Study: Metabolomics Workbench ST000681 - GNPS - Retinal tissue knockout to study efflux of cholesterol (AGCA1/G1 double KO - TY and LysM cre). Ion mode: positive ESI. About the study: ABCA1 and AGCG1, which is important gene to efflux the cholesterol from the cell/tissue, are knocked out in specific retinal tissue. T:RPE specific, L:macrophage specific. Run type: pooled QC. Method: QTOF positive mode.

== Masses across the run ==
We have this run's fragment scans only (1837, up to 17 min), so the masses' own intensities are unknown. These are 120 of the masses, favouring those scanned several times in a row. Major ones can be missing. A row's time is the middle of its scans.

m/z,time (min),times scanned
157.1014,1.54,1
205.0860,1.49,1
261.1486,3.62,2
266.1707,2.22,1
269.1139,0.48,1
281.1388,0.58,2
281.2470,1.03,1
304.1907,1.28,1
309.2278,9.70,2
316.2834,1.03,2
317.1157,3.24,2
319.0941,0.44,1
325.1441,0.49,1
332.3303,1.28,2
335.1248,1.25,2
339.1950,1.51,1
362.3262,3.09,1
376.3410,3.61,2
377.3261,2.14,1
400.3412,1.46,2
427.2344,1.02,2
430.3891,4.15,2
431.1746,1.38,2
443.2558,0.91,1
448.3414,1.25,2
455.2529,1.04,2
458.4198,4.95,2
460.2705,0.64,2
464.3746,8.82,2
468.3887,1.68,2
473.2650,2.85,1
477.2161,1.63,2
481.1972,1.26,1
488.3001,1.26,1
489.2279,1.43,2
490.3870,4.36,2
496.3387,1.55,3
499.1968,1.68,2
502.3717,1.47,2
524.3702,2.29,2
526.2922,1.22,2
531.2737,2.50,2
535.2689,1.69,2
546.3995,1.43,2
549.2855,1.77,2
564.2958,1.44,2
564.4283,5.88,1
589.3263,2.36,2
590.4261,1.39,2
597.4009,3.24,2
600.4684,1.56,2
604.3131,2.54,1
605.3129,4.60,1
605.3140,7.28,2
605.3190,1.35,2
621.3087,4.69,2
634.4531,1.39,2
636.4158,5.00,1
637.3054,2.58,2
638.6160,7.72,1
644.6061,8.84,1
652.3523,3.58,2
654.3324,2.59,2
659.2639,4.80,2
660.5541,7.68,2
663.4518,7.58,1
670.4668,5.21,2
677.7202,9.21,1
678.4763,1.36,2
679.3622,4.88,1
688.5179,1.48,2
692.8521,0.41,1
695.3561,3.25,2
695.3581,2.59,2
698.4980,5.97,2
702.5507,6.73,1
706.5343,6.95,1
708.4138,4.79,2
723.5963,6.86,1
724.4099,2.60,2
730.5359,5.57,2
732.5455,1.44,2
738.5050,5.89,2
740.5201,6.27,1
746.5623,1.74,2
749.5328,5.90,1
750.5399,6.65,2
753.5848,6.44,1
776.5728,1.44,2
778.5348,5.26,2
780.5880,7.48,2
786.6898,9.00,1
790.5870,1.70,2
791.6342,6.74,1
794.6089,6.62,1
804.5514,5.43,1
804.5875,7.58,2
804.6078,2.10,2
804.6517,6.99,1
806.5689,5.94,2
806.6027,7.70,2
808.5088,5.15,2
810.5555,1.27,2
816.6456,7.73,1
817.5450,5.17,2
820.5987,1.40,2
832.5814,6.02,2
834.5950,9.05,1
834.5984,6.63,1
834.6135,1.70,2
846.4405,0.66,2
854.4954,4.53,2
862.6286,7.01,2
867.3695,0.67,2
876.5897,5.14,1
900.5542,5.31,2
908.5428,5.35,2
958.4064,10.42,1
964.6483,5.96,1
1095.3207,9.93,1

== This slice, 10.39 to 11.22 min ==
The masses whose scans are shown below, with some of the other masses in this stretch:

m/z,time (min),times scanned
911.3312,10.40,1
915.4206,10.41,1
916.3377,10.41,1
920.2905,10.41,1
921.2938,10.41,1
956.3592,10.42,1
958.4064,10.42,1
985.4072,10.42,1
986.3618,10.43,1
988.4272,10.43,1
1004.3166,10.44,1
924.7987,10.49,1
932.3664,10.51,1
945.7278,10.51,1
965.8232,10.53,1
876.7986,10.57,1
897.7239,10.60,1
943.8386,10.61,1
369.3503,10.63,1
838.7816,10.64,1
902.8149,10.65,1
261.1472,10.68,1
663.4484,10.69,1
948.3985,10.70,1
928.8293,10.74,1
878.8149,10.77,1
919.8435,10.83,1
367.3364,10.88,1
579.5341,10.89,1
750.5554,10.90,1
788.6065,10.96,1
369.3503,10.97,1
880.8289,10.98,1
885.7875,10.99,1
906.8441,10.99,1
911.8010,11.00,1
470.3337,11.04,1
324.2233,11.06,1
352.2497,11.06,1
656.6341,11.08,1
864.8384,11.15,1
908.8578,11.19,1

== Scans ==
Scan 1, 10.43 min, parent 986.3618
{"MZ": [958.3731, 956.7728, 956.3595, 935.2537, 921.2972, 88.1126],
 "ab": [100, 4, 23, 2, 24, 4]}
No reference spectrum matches. Formula: undetermined. Neutral losses: CO to 958.3731, CH2O to 956.3595.

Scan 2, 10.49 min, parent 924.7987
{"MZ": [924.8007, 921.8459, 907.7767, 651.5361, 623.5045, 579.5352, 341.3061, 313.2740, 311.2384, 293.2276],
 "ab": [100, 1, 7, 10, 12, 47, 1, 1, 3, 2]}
Level 3: TG 56:6 | C59H102O6 | [M+NH4]+.
Peaks:
  924.8007 C59H106NO6+ (precursor)
  907.7767 C59H103O6+ (NH3 lost)
  651.5361 C43H71O4+
  623.5045 C41H67O4+
  579.5352 C37H71O4+
  311.2384 C22H31O+

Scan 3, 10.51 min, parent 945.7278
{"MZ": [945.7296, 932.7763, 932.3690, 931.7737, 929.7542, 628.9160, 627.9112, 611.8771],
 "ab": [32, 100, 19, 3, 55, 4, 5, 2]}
Comes out with scan 2, and the two masses fit one molecule, C59H102O6, as [M+NH4]+ there and [M+K]+ here. The ion is then C59H102KO6+.

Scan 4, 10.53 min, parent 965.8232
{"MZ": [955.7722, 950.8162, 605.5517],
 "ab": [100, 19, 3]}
Ion formula C61H109N2O6+; adduct and structure open. This ion alone may not settle the call. Much of the strong signal is not assigned to this ion.

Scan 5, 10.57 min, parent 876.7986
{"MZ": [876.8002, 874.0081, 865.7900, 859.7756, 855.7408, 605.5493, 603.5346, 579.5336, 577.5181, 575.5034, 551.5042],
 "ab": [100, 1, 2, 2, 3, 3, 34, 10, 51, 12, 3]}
Lipid: TG 52:2 (C55H102O6, [M+NH4]+).
Peaks:
  876.8002 C55H106NO6+ (precursor)
  859.7756 C55H103O6+ (NH3 lost)
  605.5493 C39H73O4+
  603.5346 C39H71O4+
  579.5336 C37H71O4+
  577.5181 C37H69O4+
  575.5034 C37H67O4+
  551.5042 C35H67O4+

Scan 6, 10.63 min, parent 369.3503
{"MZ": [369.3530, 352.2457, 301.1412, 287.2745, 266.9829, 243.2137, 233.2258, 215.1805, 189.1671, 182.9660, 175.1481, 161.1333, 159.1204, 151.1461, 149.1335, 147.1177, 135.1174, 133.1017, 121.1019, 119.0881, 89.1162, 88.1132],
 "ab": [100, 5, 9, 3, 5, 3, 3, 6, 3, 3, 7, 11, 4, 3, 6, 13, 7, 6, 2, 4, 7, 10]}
Best ion formula, uncertain: C27H45+. A better scan would help confirm this.

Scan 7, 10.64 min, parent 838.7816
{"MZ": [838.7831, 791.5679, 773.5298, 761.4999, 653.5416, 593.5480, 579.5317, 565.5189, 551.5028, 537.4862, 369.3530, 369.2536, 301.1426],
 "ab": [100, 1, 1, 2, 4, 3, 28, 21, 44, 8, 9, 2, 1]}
Lipid: TG 49:0 (C52H100O6, [M+NH4]+).
Peaks:
  838.7831 C52H104NO6+ (precursor)
  593.5480 C38H73O4+
  565.5189 C36H69O4+
  551.5028 C35H67O4+
  537.4862 C34H65O4+
  369.3530 C27H45+

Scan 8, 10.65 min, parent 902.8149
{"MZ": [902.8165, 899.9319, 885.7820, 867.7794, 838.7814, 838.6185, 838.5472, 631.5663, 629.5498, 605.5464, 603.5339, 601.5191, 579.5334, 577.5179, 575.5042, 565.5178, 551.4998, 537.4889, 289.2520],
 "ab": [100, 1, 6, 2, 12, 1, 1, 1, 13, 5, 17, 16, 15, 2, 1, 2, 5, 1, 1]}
Ion formula C57H108NO6+; adduct and structure open. (p = 0.99). Likely class: Glycerolipids.
Peaks:
  902.8165 C57H108NO6+ (precursor)
  867.7794 C57H103O5+ (H2O + NH3 lost)
  838.7814 C56H102O4+•
  629.5498 C41H73O4+
  603.5339 C39H71O4+
  601.5191 C39H69O4+
  579.5334 C37H71O4+
  577.5179 C37H69O4+
  565.5178 C36H69O4+
  537.4889 C34H65O4+
  289.2520 C20H33O+

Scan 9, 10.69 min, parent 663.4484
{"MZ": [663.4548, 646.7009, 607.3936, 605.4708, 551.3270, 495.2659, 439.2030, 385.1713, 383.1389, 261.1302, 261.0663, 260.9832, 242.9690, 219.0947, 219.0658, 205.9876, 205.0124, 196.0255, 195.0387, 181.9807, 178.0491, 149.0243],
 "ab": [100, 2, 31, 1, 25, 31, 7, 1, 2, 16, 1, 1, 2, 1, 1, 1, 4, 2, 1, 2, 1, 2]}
[M+H]+ of C42H63O4P; probably Tris(2,4-di-tert-butylphenyl)phosphate, CC(C)(C)c1ccc(OP(=O)(Oc2ccc(C(C)(C)C)cc2C(C)(C)C)Oc2ccc(C(C)(C)C)cc2C(C)(C)C)c(C(C)(C)C)c1 or a near isomer. (p = 0.90). Likely class: Organic phosphoric acids and derivatives.
Candidates for C42H63O4P [M+H]+, with the chance of each:
  Tris(2,4-di-tert-butylphenyl)phosphate, CC(C)(C)c1ccc(OP(=O)(Oc2ccc(C(C)(C)C)cc2C(C)(C)C)Oc2ccc(C(C)(C)C)cc2C(C)(C)C)c(C(C)(C)C)c1: 45%
  other: 55%
Peaks:
  663.4548 C42H64O4P+ (precursor)
  607.3936 C38H56O4P+ (C4H8 lost)
  551.3270 C34H48O4P+
  495.2659 C30H40O4P+
  439.2030 C26H32O4P+

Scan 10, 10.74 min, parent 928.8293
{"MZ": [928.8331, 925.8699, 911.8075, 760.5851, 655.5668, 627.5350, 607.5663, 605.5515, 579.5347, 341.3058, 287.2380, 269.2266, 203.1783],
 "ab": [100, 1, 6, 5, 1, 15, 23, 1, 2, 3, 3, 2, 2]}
Lipid: TG 56:4 (C59H106O6, [M+NH4]+).
Peaks:
  928.8331 C59H110NO6+ (precursor)
  911.8075 C59H107O6+ (NH3 lost)
  655.5668 C43H75O4+
  627.5350 C41H71O4+
  607.5663 C39H75O4+
  579.5347 C37H71O4+
  341.3058 C21H41O3+
  287.2380 C20H31O+
  269.2266 C20H29+

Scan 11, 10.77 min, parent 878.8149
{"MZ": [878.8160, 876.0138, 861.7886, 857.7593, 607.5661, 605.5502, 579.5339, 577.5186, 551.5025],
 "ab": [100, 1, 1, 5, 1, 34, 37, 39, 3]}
[M+NH4]+ of TG 52:1, C55H104O6 (rule-based lipid annotation). Only the total of carbons and double bonds is known.
Peaks:
  878.8160 C55H108NO6+ (precursor)
  605.5502 C39H73O4+
  579.5339 C37H71O4+
  577.5186 C37H69O4+
  551.5025 C35H67O4+

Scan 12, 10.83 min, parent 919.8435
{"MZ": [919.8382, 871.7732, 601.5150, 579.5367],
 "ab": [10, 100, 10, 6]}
Ion formula C57H111N2O6+; adduct and structure open. This ion alone may not settle the call. Much of the strong signal is not assigned to this ion.

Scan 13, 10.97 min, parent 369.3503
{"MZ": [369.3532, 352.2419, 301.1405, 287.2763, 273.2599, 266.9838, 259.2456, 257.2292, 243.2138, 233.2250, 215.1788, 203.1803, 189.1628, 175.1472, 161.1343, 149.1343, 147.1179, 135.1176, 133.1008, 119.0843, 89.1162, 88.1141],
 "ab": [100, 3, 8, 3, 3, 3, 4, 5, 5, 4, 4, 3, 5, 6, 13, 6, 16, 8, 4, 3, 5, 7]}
Ion formula C27H45+; adduct and structure open.

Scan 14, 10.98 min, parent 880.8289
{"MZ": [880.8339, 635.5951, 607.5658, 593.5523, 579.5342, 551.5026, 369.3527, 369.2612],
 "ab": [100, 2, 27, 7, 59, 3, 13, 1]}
Lipid: TG 52:0 (C55H106O6, [M+NH4]+).
Peaks:
  880.8339 C55H110NO6+ (precursor)
  607.5658 C39H75O4+
  593.5523 C38H73O4+
  579.5342 C37H71O4+
  551.5026 C35H67O4+
  369.3527 C27H45+

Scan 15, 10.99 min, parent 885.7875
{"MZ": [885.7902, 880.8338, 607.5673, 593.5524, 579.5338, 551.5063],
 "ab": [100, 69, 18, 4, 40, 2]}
Appears at about the same time as scan 14, and the two masses fit one molecule, C55H106O6, as [M+NH4]+ there and [M+Na]+ here. The ion is then C55H106NaO6+.

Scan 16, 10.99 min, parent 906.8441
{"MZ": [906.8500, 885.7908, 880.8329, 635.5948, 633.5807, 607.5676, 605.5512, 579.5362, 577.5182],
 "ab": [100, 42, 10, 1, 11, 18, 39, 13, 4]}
Ion formula C57H112NO6+; adduct and structure open. (p = 1.00). Likely class: Glycerolipids.
Peaks:
  906.8500 C57H112NO6+ (precursor)
  880.8329 C55H110NO6+ (C2H2 lost)
  633.5807 C41H77O4+
  607.5676 C39H75O4+
  605.5512 C39H73O4+
  579.5362 C37H71O4+
  577.5182 C37H69O4+

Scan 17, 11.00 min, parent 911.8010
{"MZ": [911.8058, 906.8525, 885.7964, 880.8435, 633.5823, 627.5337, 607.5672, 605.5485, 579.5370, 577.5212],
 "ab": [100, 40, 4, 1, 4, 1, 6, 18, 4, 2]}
Ion formula C57H108NaO6+; adduct and structure open. This ion alone may not settle the call.

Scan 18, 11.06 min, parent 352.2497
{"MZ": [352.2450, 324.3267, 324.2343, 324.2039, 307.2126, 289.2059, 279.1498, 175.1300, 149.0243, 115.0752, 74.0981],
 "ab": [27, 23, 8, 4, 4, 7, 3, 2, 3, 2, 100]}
Best ion formula, uncertain: C20H34NO4+. A better scan would help confirm this. Much of the strong signal is not assigned to this ion.

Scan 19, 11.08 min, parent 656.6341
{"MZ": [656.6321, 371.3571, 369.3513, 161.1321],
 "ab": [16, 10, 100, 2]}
Lipid: CE 17:0 (C44H78O2, [M+NH4]+).
Peaks:
  656.6321 C44H82NO2+ (precursor)
  369.3513 C27H45+

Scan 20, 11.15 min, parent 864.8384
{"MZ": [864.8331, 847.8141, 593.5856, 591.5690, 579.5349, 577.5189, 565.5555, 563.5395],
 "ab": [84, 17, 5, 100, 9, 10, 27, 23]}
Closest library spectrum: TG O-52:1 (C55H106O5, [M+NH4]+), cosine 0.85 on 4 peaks; too weak to name it. Formula: undetermined. Neutral losses: NH3 to 847.8141.

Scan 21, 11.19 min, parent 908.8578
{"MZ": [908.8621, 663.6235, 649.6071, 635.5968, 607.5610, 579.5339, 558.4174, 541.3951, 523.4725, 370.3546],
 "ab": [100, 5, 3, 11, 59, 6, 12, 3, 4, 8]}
Best ion formula, uncertain: C57H114NO6+. A better scan would help confirm this.

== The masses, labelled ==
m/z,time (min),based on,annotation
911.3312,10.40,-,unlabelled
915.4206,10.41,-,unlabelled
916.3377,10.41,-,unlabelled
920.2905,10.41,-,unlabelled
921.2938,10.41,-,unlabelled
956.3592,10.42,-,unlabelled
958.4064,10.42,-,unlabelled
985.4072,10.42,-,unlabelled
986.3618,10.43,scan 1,unlabelled
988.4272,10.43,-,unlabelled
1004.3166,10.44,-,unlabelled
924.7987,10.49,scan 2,"TG 56:6, C59H102O6 [M+NH4]+"
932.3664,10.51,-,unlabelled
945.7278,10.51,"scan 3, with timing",probably [M+K]+ of the molecule that gives 924.7987 (TG 56:6)
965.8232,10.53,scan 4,probably C61H109N2O6+ (the spectrum may be mixed)
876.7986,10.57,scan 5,"TG 52:2, C55H102O6 [M+NH4]+"
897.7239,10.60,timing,probably [M+K]+ of the molecule that gives 876.7986 (TG 52:2)
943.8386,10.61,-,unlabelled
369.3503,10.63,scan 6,tentatively C27H45+
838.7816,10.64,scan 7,"TG 49:0, C52H100O6 [M+NH4]+"
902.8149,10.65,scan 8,C57H108NO6+
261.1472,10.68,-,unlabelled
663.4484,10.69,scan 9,"likely Tris(2,4-di-tert-butylphenyl)phosphate or an isomer, C42H63O4P [M+H]+, usually a lab contaminant"
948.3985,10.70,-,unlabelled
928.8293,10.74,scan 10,"TG 56:4, C59H106O6 [M+NH4]+"
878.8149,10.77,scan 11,"TG 52:1, C55H104O6 [M+NH4]+"
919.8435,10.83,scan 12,probably C57H111N2O6+ (the spectrum may be mixed)
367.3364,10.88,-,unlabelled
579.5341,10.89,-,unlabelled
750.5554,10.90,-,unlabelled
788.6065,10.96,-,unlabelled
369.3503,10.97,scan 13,probably C27H45+
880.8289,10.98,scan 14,"TG 52:0, C55H106O6 [M+NH4]+"
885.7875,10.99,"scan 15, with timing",probably [M+Na]+ of the molecule that gives 880.8289 (TG 52:0)
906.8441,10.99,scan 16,C57H112NO6+
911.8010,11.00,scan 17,probably C57H108NaO6+
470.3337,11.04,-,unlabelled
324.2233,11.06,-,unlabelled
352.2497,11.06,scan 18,tentatively C20H34NO4+ (the spectrum may be mixed)
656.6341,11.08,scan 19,"CE 17:0, C44H78O2 [M+NH4]+"
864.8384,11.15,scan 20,unlabelled
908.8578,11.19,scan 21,tentatively C57H114NO6+

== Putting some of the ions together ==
- At 10.49 min, 2 masses probably come from one molecule, TG 56:6 (C59H102O6): 924.7987 [M+NH4]+ and 945.7278 [M+K]+.
- At 10.57 min, 2 masses probably come from one molecule, TG 52:2 (C55H102O6): 876.7986 [M+NH4]+ and 897.7239 [M+K]+.
- At 10.98 min, 2 masses probably come from one molecule, TG 52:0 (C55H106O6): 880.8289 [M+NH4]+ and 885.7875 [M+Na]+.